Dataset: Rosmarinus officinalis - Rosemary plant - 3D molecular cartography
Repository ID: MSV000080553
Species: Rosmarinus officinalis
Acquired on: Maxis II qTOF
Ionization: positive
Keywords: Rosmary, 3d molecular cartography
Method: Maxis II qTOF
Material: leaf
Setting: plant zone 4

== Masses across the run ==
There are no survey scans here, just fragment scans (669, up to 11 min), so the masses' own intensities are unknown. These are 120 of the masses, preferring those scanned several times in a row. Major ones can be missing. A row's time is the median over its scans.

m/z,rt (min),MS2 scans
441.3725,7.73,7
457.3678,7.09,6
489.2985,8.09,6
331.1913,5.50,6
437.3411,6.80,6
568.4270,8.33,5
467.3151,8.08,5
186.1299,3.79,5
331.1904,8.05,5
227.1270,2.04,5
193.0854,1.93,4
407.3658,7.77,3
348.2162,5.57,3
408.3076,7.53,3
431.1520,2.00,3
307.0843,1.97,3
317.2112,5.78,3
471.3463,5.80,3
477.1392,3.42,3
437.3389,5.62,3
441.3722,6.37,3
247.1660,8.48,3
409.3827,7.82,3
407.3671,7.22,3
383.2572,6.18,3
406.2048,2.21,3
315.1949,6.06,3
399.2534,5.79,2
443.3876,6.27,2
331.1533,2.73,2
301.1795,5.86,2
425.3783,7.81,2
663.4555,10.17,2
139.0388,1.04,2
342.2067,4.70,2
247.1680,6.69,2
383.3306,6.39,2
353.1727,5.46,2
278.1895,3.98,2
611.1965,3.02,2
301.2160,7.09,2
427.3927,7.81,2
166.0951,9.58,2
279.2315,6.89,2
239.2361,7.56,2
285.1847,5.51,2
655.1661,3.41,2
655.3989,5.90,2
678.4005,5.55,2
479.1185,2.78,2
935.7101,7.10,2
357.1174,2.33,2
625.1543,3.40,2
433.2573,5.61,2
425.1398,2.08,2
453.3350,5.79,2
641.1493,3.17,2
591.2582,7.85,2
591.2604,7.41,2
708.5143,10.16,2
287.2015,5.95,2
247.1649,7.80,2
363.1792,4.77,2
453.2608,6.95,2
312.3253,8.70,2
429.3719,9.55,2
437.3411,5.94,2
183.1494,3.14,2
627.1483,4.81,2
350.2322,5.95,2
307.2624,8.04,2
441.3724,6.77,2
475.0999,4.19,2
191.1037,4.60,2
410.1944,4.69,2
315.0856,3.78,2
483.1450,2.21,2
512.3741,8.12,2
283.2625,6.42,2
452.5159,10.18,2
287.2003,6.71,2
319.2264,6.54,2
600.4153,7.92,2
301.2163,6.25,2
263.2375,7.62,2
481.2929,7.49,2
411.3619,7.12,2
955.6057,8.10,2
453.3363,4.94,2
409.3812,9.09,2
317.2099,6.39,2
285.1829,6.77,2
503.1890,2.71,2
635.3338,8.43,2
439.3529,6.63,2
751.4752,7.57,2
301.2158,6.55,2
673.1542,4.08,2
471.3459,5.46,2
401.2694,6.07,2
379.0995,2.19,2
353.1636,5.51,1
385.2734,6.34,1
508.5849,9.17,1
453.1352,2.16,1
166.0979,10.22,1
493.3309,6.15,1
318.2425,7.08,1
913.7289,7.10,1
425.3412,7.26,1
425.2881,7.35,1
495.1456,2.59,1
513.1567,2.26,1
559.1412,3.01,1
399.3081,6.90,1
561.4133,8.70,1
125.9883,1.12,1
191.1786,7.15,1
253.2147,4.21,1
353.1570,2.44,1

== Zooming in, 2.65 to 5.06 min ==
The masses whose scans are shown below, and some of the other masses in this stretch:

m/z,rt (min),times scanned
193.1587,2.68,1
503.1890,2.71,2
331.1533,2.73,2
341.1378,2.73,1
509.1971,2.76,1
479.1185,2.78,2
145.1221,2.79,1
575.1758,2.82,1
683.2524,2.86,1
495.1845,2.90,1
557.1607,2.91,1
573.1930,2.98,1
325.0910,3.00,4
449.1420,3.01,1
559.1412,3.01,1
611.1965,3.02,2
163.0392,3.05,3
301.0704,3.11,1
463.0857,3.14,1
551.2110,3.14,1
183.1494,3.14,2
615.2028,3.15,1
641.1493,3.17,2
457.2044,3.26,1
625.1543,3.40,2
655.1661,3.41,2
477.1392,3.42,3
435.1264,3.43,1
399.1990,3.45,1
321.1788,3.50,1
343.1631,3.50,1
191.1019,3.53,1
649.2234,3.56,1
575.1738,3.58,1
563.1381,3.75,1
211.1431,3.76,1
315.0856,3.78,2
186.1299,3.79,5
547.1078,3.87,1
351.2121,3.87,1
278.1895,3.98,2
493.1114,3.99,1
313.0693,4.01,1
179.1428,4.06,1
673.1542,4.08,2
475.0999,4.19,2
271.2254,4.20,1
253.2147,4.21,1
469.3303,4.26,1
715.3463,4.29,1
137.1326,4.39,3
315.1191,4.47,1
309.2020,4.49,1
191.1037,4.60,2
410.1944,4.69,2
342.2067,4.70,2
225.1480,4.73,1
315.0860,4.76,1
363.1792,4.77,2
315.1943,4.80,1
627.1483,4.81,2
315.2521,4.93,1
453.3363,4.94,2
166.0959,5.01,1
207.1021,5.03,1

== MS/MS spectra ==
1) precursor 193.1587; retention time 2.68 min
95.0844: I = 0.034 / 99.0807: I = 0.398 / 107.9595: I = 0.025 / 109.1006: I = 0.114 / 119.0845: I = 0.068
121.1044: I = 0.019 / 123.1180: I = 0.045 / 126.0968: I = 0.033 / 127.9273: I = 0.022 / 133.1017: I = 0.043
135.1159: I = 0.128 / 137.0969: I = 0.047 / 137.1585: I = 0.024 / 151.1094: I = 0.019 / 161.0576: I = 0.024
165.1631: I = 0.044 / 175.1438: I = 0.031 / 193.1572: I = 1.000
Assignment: Composition C13H21O+; not identified further.
Chance of each structure for C13H20O [M+H]+: Ionone, CC(=O)C=CC1C(C)=CCCC1(C)C (12%); pseudoionone, CC(=O)C=CC=C(C)CCC=C(C)C (12%); Edulan II, CC1CC=C2C(C)(C)CC=CC2(C)O1 (3%); other (73%)
Peak assignments: 193.1572 C13H21O+ (precursor); 165.1631 C12H21+ (loss of CO); 137.0969 C9H13O+ (loss of C4H8); 135.1159 C10H15+ (loss of C3H6O); 133.1017 C10H13+ (loss of C3H8O); 119.0845 C9H11+ (loss of C4H10O); 109.1006 C8H13+ (loss of C5H8O); 99.0807 C6H11O+ (loss of C7H10); 95.0844 C7H11+ (loss of C6H10O)

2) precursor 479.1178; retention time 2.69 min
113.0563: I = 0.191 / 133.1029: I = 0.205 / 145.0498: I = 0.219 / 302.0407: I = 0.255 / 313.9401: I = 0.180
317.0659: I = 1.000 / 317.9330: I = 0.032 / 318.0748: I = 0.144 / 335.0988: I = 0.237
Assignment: Composition C22H23O12+; not identified further. Likely class: Flavonoids.
Peak assignments: 317.0659 C16H13O7+; 145.0498 C6H9O4+

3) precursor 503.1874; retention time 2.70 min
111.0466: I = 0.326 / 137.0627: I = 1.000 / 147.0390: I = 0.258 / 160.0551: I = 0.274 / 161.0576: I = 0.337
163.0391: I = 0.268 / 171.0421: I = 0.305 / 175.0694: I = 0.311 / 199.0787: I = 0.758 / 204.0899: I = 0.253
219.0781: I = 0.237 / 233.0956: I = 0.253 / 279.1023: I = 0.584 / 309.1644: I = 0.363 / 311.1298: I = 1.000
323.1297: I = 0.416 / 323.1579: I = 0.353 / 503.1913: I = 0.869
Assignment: Composition C26H31O10+; not identified further. A better scan would help confirm this. Much of the strong signal is not assigned to this ion.

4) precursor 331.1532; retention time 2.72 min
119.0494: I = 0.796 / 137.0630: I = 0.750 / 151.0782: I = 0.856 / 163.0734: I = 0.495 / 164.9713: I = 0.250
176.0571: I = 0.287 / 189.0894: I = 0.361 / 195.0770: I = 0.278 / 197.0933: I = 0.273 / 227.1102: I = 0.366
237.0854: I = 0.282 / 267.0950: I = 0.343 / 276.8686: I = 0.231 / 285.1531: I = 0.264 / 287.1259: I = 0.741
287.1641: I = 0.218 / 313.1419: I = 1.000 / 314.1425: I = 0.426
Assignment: Likely formula C19H22O5 ([M+H]+, ion C19H23O5+). Much of the strong signal is not assigned to this ion.

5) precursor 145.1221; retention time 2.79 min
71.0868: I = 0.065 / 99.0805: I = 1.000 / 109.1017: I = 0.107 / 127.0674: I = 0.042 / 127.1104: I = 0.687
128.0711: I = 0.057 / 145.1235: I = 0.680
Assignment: Composition C8H17O2+; not identified further.
Peak assignments: 145.1235 C8H17O2+ (precursor); 127.1104 C8H15O+ (loss of H2O); 109.1017 C8H13+ (loss of 2 H2O); 99.0805 C6H11O+ (loss of C2H6O)

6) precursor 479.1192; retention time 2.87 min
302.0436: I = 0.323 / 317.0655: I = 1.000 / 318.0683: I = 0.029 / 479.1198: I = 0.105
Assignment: Composition C22H23O12+; not identified further. Likely class: Flavonoids.
Peak assignments: 479.1198 C22H23O12+ (precursor); 317.0655 C16H13O7+

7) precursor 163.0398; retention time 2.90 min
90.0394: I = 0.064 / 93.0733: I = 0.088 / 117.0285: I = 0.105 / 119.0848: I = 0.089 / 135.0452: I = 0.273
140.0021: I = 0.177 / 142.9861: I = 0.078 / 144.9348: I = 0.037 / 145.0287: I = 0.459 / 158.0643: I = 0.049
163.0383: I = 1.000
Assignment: Composition C9H7O3+; not identified further.

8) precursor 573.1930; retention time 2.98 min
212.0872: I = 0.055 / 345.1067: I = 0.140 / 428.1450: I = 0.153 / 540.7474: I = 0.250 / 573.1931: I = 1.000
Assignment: Tentative composition C27H34NaO12+. This ion alone may not settle the call.
Peak assignments: 573.1931 C27H34NaO12+ (precursor); 345.1067 C20H18NaO4+

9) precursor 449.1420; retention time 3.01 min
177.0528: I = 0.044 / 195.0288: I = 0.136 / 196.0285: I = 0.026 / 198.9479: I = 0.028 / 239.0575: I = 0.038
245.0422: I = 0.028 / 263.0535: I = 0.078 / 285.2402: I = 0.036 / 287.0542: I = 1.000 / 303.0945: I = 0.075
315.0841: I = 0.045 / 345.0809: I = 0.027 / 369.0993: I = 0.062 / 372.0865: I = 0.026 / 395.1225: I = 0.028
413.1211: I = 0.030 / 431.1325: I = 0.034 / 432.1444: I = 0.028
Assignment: Composition C22H25O10+; not identified further. May be an in-source fragment.
Peak assignments: 369.0993 C20H17O7+; 315.0841 C17H15O6+; 287.0542 C15H11O6+; 263.0535 C13H11O6+; 195.0288 C9H7O5+

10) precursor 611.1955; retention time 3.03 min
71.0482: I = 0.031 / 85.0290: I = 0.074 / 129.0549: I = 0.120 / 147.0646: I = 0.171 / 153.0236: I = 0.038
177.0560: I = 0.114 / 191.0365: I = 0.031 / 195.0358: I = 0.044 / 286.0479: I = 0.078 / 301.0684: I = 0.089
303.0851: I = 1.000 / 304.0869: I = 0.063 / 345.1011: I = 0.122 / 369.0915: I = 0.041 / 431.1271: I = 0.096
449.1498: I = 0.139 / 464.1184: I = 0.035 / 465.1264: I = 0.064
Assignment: Neohesperidin, COc1ccc(C2CC(=O)c3c(O)cc(OC4OC(CO)C(O)C(O)C4OC4OC(C)C(O)C(O)C4O)cc3O2)cc1O or a close isomer (C28H34O15, [M+H]+).
Chance of each structure for C28H34O15 [M+H]+: Neohesperidin, COc1ccc(C2CC(=O)c3c(O)cc(OC4OC(CO)C(O)C(O)C4OC4OC(C)C(O)C(O)C4O)cc3O2)cc1O (48%); Hesperidin, COc1ccc(C2CC(=O)c3c(O)cc(OC4OC(COC5OC(C)C(O)C(O)C5O)C(O)C(O)C4O)cc3O2)cc1O (14%); COc1ccc(C=CC(=O)c2c(O)cc(OC3OC(CO)C(O)C(O)C3OC3OC(C)C(O)C(O)C3O)cc2O)cc1O (3%); other (35%)
Peak assignments: 465.1264 C18H25O14+; 345.1011 C11H21O12+; 303.0851 C16H15O6+; 301.0684 C16H13O6+; 147.0646 C6H11O4+; 129.0549 C6H9O3+; 85.0290 C4H5O2+

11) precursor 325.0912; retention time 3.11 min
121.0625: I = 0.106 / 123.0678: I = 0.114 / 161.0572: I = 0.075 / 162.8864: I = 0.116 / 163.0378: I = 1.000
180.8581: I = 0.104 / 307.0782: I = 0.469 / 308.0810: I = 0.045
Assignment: Likely formula C15H16O8 ([M+H]+, ion C15H17O8+).
Chance of each structure for C15H18O9 [M+H-H2O]+: Caffeic acid hexoside, O=C(C=Cc1ccc(O)c(O)c1)OC1OC(CO)C(O)C(O)C1O (15%); other (85%)
Peak assignments: 163.0378 C9H7O3+

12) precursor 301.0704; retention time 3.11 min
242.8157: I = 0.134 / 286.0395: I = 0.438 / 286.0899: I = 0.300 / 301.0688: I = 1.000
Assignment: Tentative composition C16H13O6+. May be an in-source fragment.

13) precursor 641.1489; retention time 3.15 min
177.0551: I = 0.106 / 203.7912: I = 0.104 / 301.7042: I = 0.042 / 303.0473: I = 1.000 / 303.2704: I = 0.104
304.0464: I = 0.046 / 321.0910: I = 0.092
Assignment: Composition C31H29O15+; not identified further. Likely class: Flavonoids.
Peak assignments: 321.0910 C23H13O2+; 303.0473 C15H11O7+; 177.0551 C10H9O3+

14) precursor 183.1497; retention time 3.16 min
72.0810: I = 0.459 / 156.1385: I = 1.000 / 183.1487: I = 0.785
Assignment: Tentative composition C10H19N2O+.
Peak assignments: 183.1487 C10H19N2O+ (precursor); 156.1385 C9H18NO+ (loss of HCN); 72.0810 C4H10N+

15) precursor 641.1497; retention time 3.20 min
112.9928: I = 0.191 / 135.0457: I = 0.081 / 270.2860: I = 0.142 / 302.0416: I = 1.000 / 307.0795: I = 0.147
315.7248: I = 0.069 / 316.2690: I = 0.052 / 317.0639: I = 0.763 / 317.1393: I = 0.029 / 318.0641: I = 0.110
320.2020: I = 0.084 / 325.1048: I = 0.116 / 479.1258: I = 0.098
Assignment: Likely formula C31H28O15 ([M+H]+, ion C31H29O15+).
Chance of each structure for C31H28O15 [M+H]+: COc1c(OC2OC(COC(=O)C=Cc3ccc(O)c(O)c3)C(O)C(O)C2O)cc2oc(-c3ccc(O)c(O)c3)cc(=O)c2c1O (29%); other (71%)
Peak assignments: 325.1048 C19H17O5+; 317.0639 C16H13O7+; 307.0795 C15H15O7+

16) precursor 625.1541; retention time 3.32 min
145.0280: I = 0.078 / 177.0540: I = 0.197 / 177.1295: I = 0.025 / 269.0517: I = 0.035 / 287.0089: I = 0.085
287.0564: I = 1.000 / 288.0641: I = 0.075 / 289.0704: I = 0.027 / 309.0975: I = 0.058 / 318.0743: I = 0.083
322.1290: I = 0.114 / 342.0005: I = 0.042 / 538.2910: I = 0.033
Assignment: [M+H]+ of C31H28O14; a weak lead is COc1cc(C=CC(=O)OCC2OC(Oc3cc(O)c4c(=O)cc(-c5ccc(O)c(O)c5)oc4c3)C(O)C(O)C2O)ccc1O or something close to it.
Chance of each structure for C31H28O14 [M+H]+: COc1cc(C=CC(=O)OCC2OC(Oc3cc(O)c4c(=O)cc(-c5ccc(O)c(O)c5)oc4c3)C(O)C(O)C2O)ccc1O (10%); other (90%)
Peak assignments: 309.0975 C15H17O7+; 287.0564 C15H11O6+; 177.0540 C10H9O3+; 145.0280 C9H5O2+

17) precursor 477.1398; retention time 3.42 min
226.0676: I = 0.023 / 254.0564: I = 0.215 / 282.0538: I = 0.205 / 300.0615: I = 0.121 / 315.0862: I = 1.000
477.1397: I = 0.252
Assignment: linaroside, COc1ccc(-c2cc(=O)c3c(O)c(OC)c(OC4OC(CO)C(O)C(O)C4O)cc3o2)cc1 or a close isomer (C23H24O11, [M+H]+). Likely class: Flavonoids.
Peak assignments: 477.1397 C23H25O11+ (precursor); 315.0862 C17H15O6+

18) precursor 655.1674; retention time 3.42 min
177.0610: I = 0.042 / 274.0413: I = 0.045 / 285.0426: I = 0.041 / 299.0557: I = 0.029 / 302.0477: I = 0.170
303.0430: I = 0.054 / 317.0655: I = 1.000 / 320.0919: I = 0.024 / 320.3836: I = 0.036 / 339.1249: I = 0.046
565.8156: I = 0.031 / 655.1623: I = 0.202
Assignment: Likely formula C32H30O15 ([M+H]+, ion C32H31O15+). Likely class: Flavonoids.
Peak assignments: 655.1623 C32H31O15+ (precursor); 339.1249 C20H19O5+; 317.0655 C16H13O7+; 285.0426 C8H13O11+

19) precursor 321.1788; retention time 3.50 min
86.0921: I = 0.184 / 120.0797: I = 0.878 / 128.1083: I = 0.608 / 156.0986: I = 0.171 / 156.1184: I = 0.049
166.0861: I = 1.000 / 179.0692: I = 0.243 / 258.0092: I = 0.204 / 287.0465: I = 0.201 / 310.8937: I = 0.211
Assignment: Tentative composition C17H25N2O4+. This ion alone may not settle the call.
Peak assignments: 179.0692 C10H11O3+; 166.0861 C9H12NO2+; 120.0797 C8H10N+

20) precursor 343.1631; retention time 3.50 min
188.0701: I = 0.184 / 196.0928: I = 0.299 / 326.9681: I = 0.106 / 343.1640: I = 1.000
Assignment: Tentative composition C17H24N2NaO4+.
Peak assignments: 343.1640 C17H24N2NaO4+ (precursor); 196.0928 C8H15NNaO3+; 188.0701 C11H10NO2+

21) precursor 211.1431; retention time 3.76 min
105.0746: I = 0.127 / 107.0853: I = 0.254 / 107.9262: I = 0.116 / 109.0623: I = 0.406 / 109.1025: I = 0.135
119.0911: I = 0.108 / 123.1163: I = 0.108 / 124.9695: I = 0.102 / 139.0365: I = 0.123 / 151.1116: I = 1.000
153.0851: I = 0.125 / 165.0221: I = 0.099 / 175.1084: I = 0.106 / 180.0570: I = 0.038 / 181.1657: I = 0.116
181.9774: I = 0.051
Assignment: Tentative composition C11H19N2O2+.

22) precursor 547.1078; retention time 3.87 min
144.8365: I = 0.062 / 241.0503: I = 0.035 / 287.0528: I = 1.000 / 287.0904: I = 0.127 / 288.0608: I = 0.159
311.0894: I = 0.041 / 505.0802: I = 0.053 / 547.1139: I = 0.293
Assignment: Tentative formulas, best first: C25H23O14+, score 0.65. If right, neutral C25H22O14, [M+H]+. Under C25H23O14+: assigned product ions: 311.0894 C18H15O5+, 287.0904 C16H15O5+, 287.0528 C15H11O6+.

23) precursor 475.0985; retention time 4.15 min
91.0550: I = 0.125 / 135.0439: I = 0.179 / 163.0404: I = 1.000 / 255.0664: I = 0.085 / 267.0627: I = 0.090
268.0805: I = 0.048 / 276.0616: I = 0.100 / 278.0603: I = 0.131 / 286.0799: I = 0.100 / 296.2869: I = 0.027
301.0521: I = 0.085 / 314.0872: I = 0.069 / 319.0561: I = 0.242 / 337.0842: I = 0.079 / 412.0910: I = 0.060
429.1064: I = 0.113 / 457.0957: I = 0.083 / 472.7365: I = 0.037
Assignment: Low-mass fragments fit 91.0550 C7H7+. Tentative formulas, best first: C18H23N2O11S+, score 0.09.

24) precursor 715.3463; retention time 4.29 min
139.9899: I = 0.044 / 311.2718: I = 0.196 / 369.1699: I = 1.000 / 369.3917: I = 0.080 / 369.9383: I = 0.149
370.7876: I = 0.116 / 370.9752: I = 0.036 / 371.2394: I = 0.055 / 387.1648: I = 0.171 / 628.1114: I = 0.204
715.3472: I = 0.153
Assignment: Tentative composition C40H52NaO10+. A better scan would help confirm this.
Peak assignments: 715.3472 C40H52NaO10+ (precursor); 369.1699 C22H25O5+

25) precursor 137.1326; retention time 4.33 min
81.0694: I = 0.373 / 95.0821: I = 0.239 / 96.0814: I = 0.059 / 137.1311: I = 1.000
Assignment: Composition C10H17+; not identified further.
Peak assignments: 137.1311 C10H17+ (precursor); 81.0694 C6H9+ (loss of C4H8)

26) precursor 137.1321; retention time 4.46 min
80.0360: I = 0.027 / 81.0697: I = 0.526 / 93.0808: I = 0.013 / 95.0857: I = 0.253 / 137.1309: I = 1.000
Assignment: Composition C10H17+; not identified further.
Peak assignments: 137.1309 C10H17+ (precursor); 95.0857 C7H11+ (loss of C3H6); 81.0697 C6H9+ (loss of C4H8)

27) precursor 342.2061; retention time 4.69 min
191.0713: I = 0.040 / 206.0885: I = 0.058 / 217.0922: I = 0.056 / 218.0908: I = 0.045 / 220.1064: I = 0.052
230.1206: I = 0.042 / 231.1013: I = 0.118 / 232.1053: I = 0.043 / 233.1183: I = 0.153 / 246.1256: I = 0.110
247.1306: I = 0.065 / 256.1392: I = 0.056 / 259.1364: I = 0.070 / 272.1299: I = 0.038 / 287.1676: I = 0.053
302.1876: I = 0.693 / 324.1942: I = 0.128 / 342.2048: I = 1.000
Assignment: Tentative composition C21H28NO3+.
Peak assignments: 342.2048 C21H28NO3+ (precursor); 324.1942 C21H26NO2+ (loss of H2O); 272.1299 C16H18NO3+ (loss of C5H10); 247.1306 C15H19O3+ (loss of C6H9N); 246.1256 C18H16N+; 233.1183 C14H17O3+; 231.1013 C14H15O3+; 191.0713 C11H11O3+

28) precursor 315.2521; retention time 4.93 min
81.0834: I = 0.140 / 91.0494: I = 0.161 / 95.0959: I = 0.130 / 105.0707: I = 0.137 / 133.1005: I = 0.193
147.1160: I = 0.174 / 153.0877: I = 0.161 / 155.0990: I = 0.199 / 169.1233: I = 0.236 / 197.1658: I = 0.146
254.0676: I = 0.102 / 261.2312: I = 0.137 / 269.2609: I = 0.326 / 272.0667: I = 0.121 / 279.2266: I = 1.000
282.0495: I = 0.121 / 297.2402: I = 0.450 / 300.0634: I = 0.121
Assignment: Likely formula C18H34O4 ([M+H]+, ion C18H35O4+).

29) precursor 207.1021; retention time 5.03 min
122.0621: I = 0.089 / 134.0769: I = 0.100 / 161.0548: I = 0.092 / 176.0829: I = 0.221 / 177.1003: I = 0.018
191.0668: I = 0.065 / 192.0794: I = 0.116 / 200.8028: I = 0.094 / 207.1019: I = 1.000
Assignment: Composition C12H15O3+; not identified further. A better scan would help confirm this.

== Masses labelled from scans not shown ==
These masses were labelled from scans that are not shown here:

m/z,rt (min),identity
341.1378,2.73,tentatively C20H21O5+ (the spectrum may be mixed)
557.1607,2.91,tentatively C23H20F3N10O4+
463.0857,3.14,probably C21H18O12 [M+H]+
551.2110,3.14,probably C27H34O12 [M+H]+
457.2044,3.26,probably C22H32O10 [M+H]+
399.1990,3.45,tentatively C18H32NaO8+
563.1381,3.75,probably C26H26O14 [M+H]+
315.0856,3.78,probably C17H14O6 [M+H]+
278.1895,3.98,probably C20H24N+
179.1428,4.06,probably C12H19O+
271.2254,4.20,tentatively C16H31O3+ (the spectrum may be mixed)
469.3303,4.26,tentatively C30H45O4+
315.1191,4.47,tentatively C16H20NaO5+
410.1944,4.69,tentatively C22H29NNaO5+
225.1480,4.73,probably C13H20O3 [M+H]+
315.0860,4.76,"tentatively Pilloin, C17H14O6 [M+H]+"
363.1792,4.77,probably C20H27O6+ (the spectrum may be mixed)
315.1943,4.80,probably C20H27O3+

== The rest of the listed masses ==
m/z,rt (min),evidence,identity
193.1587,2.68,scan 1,C13H21O+
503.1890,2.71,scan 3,probably C26H31O10+ (the spectrum may be mixed)
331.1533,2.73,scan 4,probably C19H22O5 [M+H]+ (the spectrum may be mixed)
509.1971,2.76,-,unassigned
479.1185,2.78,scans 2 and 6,C22H23O12+
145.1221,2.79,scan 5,C8H17O2+
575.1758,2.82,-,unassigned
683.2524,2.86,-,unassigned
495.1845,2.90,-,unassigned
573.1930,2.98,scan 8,tentatively C27H34NaO12+
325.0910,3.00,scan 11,probably C15H16O8 [M+H]+
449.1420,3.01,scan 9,C22H25O10+
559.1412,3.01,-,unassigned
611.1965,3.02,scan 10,"Neohesperidin or an isomer, C28H34O15 [M+H]+"
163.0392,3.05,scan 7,probably C9H7O3+
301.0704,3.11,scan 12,tentatively C16H13O6+
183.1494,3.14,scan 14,tentatively C10H19N2O+
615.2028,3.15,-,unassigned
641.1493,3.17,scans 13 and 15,probably C31H28O15 [M+H]+
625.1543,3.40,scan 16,"tentatively COc1cc(C=CC(=O)OCC2OC(Oc3cc(O)c4c(=O)cc(-c5ccc(O)c(O)c5)oc4c3)C(O)C(O)C2O)ccc1O or an isomer, C31H28O14 [M+H]+"
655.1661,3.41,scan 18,probably C32H30O15 [M+H]+
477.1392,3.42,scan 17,"linaroside or an isomer, C23H24O11 [M+H]+"
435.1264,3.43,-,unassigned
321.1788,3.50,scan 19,tentatively C17H25N2O4+
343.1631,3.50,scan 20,tentatively C17H24N2NaO4+
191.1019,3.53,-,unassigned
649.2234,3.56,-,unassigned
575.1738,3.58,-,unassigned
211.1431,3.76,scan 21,tentatively C11H19N2O2+
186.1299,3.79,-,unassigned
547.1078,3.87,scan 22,unassigned
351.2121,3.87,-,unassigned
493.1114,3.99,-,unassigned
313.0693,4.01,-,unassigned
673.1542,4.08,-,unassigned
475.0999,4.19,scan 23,unassigned
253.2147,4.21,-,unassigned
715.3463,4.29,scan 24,tentatively C40H52NaO10+
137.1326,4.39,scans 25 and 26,C10H17+
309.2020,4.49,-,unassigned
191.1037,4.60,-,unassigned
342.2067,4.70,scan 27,tentatively C21H28NO3+
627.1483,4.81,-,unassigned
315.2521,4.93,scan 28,probably C18H34O4 [M+H]+
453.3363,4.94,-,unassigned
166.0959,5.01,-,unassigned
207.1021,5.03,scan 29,probably C12H15O3+